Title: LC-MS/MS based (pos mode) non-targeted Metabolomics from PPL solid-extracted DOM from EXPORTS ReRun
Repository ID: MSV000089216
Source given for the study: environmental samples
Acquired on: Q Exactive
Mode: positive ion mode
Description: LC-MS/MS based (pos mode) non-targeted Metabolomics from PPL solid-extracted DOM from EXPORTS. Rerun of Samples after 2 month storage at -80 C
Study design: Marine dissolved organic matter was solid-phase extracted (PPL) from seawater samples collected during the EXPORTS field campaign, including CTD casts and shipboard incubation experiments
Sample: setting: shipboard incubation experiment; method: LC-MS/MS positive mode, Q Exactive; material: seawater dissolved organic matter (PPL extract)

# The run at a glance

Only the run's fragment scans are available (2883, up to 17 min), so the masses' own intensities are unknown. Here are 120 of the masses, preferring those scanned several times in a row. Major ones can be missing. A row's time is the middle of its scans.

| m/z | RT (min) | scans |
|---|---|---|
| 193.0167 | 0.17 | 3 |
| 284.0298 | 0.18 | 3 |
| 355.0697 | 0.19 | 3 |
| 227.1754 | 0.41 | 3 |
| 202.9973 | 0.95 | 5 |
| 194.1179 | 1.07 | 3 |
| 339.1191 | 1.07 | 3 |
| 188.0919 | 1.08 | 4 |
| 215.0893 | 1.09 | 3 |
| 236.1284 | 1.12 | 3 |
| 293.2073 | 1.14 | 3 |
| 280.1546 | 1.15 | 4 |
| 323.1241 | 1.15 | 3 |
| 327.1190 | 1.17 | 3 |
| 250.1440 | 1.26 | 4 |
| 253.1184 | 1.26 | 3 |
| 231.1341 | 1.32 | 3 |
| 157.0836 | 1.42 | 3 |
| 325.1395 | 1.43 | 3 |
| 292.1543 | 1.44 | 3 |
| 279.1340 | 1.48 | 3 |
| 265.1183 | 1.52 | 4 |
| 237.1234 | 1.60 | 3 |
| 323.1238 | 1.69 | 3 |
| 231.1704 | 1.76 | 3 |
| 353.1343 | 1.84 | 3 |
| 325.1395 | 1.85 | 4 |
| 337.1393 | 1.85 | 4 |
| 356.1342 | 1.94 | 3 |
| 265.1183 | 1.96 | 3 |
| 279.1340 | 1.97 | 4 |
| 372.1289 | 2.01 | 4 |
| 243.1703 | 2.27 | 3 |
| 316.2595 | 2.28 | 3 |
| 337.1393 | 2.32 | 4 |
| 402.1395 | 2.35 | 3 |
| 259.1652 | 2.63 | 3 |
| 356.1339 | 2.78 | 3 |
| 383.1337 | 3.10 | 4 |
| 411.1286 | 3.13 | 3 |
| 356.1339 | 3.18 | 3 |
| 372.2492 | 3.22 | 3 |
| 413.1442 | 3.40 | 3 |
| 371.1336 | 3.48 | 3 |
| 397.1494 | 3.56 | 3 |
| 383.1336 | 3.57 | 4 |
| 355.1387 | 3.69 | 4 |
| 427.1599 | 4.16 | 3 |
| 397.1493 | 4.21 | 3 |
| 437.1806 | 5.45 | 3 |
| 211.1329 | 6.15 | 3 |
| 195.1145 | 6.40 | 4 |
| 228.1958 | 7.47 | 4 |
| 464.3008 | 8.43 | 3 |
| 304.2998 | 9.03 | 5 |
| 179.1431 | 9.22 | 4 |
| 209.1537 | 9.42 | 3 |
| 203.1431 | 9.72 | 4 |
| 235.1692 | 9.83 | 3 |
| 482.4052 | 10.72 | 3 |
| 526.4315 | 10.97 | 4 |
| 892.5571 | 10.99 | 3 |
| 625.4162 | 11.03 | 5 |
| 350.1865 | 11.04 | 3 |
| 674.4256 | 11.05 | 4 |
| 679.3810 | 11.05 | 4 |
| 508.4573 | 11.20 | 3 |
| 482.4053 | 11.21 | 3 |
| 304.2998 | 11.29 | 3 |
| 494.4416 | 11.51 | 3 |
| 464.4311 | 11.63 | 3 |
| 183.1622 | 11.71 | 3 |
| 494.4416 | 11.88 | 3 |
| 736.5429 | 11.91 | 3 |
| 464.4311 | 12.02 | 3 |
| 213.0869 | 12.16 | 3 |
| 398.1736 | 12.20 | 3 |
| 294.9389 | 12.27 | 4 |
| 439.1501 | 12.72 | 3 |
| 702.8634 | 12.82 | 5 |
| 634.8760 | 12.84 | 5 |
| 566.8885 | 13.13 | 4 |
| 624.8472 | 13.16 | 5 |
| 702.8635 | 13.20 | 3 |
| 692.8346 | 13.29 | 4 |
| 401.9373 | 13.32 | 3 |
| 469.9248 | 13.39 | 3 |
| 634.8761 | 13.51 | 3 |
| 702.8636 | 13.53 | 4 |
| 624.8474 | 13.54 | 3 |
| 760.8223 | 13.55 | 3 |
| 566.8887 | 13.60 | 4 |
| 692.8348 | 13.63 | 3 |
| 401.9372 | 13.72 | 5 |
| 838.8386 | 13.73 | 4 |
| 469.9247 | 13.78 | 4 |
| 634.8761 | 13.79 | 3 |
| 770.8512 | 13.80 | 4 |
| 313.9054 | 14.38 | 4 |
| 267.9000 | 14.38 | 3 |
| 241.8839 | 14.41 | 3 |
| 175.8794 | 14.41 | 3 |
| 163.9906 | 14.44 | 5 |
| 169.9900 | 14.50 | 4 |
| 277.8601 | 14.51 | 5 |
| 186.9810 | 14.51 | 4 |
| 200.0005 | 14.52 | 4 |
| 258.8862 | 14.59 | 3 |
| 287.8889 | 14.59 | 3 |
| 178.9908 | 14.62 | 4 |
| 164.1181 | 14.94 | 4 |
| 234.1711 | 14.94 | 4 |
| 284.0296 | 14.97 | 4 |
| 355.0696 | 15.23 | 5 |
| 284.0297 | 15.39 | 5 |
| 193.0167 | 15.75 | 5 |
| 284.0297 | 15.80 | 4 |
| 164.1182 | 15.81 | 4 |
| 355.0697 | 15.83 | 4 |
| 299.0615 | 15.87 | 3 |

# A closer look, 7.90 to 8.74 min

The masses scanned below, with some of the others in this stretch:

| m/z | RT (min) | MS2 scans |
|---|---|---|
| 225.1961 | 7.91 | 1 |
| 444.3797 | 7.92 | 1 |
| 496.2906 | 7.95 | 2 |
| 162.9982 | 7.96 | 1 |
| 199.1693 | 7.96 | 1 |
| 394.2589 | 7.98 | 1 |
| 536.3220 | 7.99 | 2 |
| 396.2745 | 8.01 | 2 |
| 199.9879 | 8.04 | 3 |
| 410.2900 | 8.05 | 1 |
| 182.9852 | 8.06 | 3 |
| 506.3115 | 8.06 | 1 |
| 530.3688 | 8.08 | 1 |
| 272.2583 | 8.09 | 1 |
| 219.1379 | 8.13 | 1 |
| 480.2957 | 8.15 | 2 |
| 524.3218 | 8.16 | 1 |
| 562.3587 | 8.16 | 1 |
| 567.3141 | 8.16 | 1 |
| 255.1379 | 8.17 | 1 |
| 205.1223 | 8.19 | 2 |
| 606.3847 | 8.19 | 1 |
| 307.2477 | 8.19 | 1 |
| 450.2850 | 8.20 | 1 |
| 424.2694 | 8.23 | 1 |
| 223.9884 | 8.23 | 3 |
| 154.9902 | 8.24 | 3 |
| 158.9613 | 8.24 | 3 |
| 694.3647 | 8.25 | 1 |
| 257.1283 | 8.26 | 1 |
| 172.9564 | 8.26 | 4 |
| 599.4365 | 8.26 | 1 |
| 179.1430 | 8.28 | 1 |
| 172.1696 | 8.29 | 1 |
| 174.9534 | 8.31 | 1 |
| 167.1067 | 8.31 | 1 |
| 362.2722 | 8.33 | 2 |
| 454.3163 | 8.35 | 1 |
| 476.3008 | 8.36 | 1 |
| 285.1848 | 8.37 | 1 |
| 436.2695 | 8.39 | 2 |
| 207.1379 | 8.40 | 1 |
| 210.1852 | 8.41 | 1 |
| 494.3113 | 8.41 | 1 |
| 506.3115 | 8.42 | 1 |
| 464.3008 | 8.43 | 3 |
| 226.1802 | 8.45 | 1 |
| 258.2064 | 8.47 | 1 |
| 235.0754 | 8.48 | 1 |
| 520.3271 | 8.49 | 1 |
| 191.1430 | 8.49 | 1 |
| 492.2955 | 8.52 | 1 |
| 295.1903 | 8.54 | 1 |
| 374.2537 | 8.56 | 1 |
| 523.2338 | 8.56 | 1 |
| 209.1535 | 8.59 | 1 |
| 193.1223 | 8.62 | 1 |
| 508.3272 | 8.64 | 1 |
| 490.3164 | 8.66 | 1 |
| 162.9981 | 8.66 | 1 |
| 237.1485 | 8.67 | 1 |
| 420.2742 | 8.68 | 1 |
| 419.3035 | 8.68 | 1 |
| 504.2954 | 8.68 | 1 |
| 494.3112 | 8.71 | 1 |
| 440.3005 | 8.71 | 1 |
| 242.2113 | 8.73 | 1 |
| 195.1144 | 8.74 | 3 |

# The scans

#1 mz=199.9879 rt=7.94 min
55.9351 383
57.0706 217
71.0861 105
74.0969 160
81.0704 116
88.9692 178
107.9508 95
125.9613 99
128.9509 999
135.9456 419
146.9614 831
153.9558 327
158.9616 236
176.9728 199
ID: Likely inorganic or metal-containing ion.

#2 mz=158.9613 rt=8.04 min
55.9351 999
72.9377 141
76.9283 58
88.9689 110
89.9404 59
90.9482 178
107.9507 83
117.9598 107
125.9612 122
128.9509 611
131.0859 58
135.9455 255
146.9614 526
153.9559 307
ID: Likely salt cluster ion.

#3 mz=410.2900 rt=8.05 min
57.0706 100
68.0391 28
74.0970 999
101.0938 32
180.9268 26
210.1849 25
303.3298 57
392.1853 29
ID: Ion formula probably C23H40NO5+.
Peaks:
m/z 74.0970 C4H12N+
m/z 57.0706 C4H9+

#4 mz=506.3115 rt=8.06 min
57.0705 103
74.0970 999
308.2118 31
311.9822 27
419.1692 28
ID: Tentative formulas, best first: C28H44NO7+ 0.61. Under C28H44NO7+: assigned ions: 74.0970 C4H12N+, 57.0705 C4H9+. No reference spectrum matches.

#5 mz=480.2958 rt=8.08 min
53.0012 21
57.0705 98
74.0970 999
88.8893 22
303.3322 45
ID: Ion formula probably C26H42NO7+. This scan alone may not settle the call.
Peaks:
m/z 74.0970 C4H12N+
m/z 57.0705 C4H9+

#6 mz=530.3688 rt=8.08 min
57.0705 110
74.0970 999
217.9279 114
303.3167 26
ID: Ion formula probably C28H52NO8+. This ion alone may not settle the call.
Peaks:
m/z 74.0970 C4H12N+
m/z 57.0705 C4H9+

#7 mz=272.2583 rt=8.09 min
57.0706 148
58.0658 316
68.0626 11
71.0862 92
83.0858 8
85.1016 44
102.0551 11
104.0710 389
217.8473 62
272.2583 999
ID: [M+H]+ of C16H33NO2; probably 2-(Dodecyldimethylammonio)acetate, CCCCCCCCCCCC[N+](C)(C)CC(=O)[O-] or a near isomer. Class: Carboxylic acids and derivatives.
Peaks:
m/z 272.2583 precursor
m/z 104.0710 C4H10NO2+
m/z 85.1016 C6H13+
m/z 71.0862 C5H11+
m/z 58.0658 C3H8N+
m/z 57.0706 C4H9+

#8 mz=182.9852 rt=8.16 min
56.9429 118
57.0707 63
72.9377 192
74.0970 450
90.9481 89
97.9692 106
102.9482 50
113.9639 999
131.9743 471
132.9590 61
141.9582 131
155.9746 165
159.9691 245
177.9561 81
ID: Likely inorganic or metal-containing ion.

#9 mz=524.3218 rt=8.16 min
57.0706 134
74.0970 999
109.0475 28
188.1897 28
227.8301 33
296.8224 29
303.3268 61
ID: By mass alone: 74.0970 C4H12N+. Tentative formulas, best first: C28H46NO8+ 0.26. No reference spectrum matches.

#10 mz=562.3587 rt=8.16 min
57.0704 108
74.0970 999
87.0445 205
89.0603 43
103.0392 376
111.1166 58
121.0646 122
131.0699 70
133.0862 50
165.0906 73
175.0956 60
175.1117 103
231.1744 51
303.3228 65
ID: Ion formula probably C28H52NO10+.
Peaks:
m/z 231.1744 C16H23O+
m/z 175.1117 C12H15O+
m/z 165.0906 C10H13O2+
m/z 133.0862 C6H13O3+
m/z 131.0699 C6H11O3+
m/z 121.0646 C8H9O+
m/z 111.1166 C8H15+
m/z 103.0392 C4H7O3+
m/z 89.0603 C4H9O2+
m/z 87.0445 C4H7O2+
m/z 57.0704 C4H9+

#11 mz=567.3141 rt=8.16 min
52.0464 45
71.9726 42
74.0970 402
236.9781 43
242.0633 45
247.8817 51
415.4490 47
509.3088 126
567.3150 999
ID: Ion formula probably C28H48NaO10+. This ion alone may not settle the call.

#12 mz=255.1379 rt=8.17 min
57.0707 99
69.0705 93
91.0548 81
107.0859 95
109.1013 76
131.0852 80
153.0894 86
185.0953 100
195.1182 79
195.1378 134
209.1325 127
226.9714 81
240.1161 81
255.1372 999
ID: Composition C17H19O2+; not identified further.
Peaks:
m/z 255.1372 precursor
m/z 209.1325 C16H17+ loss of CH2O2
m/z 195.1182 C15H15+ loss of C2H4O2
m/z 131.0852 C10H11+
m/z 109.1013 C8H13+
m/z 107.0859 C8H11+
m/z 91.0548 C7H7+
m/z 69.0705 C5H9+
m/z 57.0707 C4H9+

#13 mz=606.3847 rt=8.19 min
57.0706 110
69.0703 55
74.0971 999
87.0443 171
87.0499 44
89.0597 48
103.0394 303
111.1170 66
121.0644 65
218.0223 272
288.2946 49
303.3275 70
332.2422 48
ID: Ion formula probably C30H56NO11+. This scan alone may not settle the call.
Peaks:
m/z 218.0223 C11H6O5+•
m/z 121.0644 C8H9O+
m/z 111.1170 C8H15+
m/z 103.0394 C4H7O3+
m/z 89.0597 C4H9O2+
m/z 87.0443 C4H7O2+
m/z 69.0703 C5H9+
m/z 57.0706 C4H9+

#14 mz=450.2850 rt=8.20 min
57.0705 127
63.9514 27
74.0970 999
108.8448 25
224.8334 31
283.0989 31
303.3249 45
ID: Tentative formulas, best first: C25H40NO6+ 0.55. Under C25H40NO6+: fragments: 74.0970 C4H12N+, 57.0705 C4H9+. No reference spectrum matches.

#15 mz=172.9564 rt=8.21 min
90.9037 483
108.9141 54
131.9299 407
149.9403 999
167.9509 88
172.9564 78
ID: Likely inorganic or metal-containing ion.

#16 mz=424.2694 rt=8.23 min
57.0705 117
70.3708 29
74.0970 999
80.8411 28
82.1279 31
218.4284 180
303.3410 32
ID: Ion formula probably C23H38NO6+.
Peaks:
m/z 74.0970 C4H12N+
m/z 57.0705 C4H9+

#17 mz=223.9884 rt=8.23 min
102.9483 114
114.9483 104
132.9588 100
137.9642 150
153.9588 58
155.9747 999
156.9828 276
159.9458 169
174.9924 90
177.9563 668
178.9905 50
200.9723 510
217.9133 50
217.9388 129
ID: Likely inorganic or metal-containing ion.

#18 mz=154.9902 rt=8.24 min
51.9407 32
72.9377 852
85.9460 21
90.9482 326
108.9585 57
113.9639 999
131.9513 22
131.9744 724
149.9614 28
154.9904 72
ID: Likely inorganic or metal-containing ion.

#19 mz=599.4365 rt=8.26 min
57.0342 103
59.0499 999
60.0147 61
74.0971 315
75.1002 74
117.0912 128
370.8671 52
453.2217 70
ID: [M+H]+ of C30H62O11; probably PPG (10), CC(O)COC(C)COC(C)COC(C)COC(C)COC(C)COC(C)COC(C)COC(C)COC(C)CO or a near isomer. Class: Organooxygen compounds.
Peaks:
m/z 117.0912 C6H13O2+
m/z 59.0499 C3H7O+
m/z 57.0342 C3H5O+
Chance of each structure for C30H62O11 [M+H]+:
PPG (10), CC(O)COC(C)COC(C)COC(C)COC(C)COC(C)COC(C)COC(C)COC(C)COC(C)CO: 45%
CC(O)COC(C)COC(C)COC(C)COC(C)COCC(C)OCC(C)OCC(C)OCC(C)OCC(C)O: 11%
something else: 44%

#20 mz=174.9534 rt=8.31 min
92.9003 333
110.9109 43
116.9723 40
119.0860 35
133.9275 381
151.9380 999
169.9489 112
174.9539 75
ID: Likely inorganic or metal-containing ion.

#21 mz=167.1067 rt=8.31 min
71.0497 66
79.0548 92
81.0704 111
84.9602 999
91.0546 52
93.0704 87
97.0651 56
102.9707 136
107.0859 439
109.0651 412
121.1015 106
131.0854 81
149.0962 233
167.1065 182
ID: Likely formula C10H14O2 ([M+H]+, ion C10H15O2+).
Peaks:
m/z 167.1065 precursor
m/z 149.0962 C10H13O+ loss of H2O
m/z 131.0854 C10H11+ loss of 2 H2O
m/z 121.1015 C9H13+ loss of CH2O2
m/z 109.0651 C7H9O+ loss of C3H6O
m/z 107.0859 C8H11+ loss of C2H4O2
m/z 97.0651 C6H9O+ loss of C4H6O
m/z 93.0704 C7H9+ loss of C3H6O2
m/z 91.0546 C7H7+ loss of C3H8O2
m/z 81.0704 C6H9+ loss of C4H6O2
m/z 79.0548 C6H7+ loss of C4H8O2
m/z 71.0497 C4H7O+ loss of C6H8O

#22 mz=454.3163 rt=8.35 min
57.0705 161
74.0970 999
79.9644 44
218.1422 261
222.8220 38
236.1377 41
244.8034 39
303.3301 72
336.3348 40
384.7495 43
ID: By mass alone: 74.0970 C4H12N+, 57.0705 C4H9+. No formula scored well. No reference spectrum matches.

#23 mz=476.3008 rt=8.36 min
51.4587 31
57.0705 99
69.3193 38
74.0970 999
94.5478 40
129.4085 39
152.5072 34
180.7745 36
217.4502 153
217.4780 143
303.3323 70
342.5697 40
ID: Ion formula probably C27H42NO6+. This scan alone may not settle the call.
Peaks:
m/z 74.0970 C4H12N+
m/z 57.0705 C4H9+

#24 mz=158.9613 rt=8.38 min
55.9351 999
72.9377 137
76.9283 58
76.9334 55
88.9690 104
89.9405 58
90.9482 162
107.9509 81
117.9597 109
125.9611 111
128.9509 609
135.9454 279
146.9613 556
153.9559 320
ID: Likely salt cluster ion.

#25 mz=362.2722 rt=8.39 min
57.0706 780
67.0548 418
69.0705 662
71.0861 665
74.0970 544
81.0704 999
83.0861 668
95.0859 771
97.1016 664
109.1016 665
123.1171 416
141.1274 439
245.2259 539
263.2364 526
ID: By mass alone: 141.1274 C9H17O+, 123.1171 C9H15+, 109.1016 C8H13+, 97.1016 C7H13+, 95.0859 C7H11+, 83.0861 C6H11+, 81.0704 C6H9+, 74.0970 C4H12N+, 71.0861 C5H11+, 69.0705 C5H9+, 67.0548 C5H7+. No formula scored well. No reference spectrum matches.

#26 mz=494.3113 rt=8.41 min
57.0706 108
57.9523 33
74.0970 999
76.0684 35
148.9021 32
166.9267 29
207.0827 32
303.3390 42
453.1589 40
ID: Ion formula probably C27H44NO7+. This ion alone may not settle the call.
Peaks:
m/z 74.0970 C4H12N+
m/z 57.0706 C4H9+

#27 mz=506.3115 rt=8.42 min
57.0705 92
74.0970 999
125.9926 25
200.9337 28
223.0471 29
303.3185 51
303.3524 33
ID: By mass alone: 74.0970 C4H12N+, 57.0705 C4H9+. No formula scored well. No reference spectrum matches.

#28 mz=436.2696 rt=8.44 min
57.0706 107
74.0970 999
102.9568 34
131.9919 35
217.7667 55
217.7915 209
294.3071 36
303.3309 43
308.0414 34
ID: By mass alone: 74.0970 C4H12N+. Tentative formulas, best first: C24H38NO6+ 0.11. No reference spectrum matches.

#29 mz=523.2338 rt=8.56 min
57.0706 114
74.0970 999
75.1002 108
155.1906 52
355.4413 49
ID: By mass alone: 74.0970 C4H12N+, 57.0706 C4H9+. No formula scored well. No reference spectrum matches.

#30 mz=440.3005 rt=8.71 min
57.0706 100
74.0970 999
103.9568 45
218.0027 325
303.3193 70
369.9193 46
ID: Ion formula probably C24H42NO6+.
Peaks:
m/z 74.0970 C4H12N+
m/z 57.0706 C4H9+

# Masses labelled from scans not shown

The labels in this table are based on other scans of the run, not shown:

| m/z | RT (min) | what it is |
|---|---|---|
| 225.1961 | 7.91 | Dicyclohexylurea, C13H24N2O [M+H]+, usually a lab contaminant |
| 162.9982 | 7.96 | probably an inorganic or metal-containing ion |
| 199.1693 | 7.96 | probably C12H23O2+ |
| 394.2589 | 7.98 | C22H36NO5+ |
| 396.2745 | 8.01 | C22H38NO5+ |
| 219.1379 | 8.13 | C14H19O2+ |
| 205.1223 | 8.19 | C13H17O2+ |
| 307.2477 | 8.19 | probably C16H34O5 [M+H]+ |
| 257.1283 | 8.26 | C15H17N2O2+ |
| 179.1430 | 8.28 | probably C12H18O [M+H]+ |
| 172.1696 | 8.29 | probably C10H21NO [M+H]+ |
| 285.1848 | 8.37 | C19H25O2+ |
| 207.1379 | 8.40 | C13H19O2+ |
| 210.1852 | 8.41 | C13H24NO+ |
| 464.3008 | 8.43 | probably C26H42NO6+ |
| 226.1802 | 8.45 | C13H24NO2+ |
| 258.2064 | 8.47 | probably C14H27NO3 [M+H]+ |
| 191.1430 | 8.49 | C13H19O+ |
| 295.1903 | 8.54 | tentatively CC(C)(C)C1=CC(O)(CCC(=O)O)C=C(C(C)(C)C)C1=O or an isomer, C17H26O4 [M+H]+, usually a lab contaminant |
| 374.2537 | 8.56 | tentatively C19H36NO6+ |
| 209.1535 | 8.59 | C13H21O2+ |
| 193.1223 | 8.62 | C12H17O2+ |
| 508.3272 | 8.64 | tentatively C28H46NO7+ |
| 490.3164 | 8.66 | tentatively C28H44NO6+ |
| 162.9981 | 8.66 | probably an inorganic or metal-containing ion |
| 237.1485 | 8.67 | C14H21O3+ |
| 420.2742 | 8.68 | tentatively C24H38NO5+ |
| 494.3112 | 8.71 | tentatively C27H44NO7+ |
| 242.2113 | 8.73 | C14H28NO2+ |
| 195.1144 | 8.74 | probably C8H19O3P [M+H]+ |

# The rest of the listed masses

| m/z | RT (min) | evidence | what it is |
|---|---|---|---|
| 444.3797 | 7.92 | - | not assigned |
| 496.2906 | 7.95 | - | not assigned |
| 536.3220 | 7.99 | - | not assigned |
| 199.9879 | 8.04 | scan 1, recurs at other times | probably an inorganic or metal-containing ion (perhaps background, or a peak's tail) |
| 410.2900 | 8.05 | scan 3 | tentatively C23H40NO5+ |
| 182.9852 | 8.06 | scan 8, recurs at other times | probably an inorganic or metal-containing ion (perhaps background, or a peak's tail) |
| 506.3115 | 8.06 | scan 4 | not assigned |
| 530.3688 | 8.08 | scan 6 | tentatively C28H52NO8+ |
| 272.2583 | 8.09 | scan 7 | likely 2-(Dodecyldimethylammonio)acetate or an isomer, C16H33NO2 [M+H]+, usually a lab contaminant |
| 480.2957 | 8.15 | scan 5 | tentatively C26H42NO7+ |
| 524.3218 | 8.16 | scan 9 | not assigned |
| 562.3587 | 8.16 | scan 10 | tentatively C28H52NO10+ |
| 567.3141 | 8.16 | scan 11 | tentatively C28H48NaO10+ |
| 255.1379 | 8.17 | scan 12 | C17H19O2+ |
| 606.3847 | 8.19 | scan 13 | tentatively C30H56NO11+ |
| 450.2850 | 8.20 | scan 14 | not assigned |
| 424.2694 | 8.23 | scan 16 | tentatively C23H38NO6+ |
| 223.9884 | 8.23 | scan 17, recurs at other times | probably an inorganic or metal-containing ion (perhaps background, or a peak's tail) |
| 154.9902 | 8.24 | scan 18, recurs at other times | probably an inorganic or metal-containing ion (perhaps background, or a peak's tail) |
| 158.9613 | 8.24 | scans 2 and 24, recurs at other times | probably a salt cluster ion (perhaps background, or a peak's tail) |
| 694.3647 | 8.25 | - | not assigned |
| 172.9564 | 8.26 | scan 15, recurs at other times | probably an inorganic or metal-containing ion (perhaps background, or a peak's tail) |
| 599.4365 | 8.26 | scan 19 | likely PPG (10) or an isomer, C30H62O11 [M+H]+, usually a lab contaminant |
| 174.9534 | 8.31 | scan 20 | probably an inorganic or metal-containing ion |
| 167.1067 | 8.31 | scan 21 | probably C10H14O2 [M+H]+ |
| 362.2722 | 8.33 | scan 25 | not assigned |
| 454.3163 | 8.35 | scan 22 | not assigned |
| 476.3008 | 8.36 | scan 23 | tentatively C27H42NO6+ |
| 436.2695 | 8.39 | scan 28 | not assigned |
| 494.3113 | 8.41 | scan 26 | tentatively C27H44NO7+ |
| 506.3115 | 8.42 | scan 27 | not assigned |
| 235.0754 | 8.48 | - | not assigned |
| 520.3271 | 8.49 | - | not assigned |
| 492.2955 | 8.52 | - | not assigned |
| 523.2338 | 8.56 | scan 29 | not assigned |
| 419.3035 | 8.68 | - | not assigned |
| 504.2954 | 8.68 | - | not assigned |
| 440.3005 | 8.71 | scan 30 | tentatively C24H42NO6+ |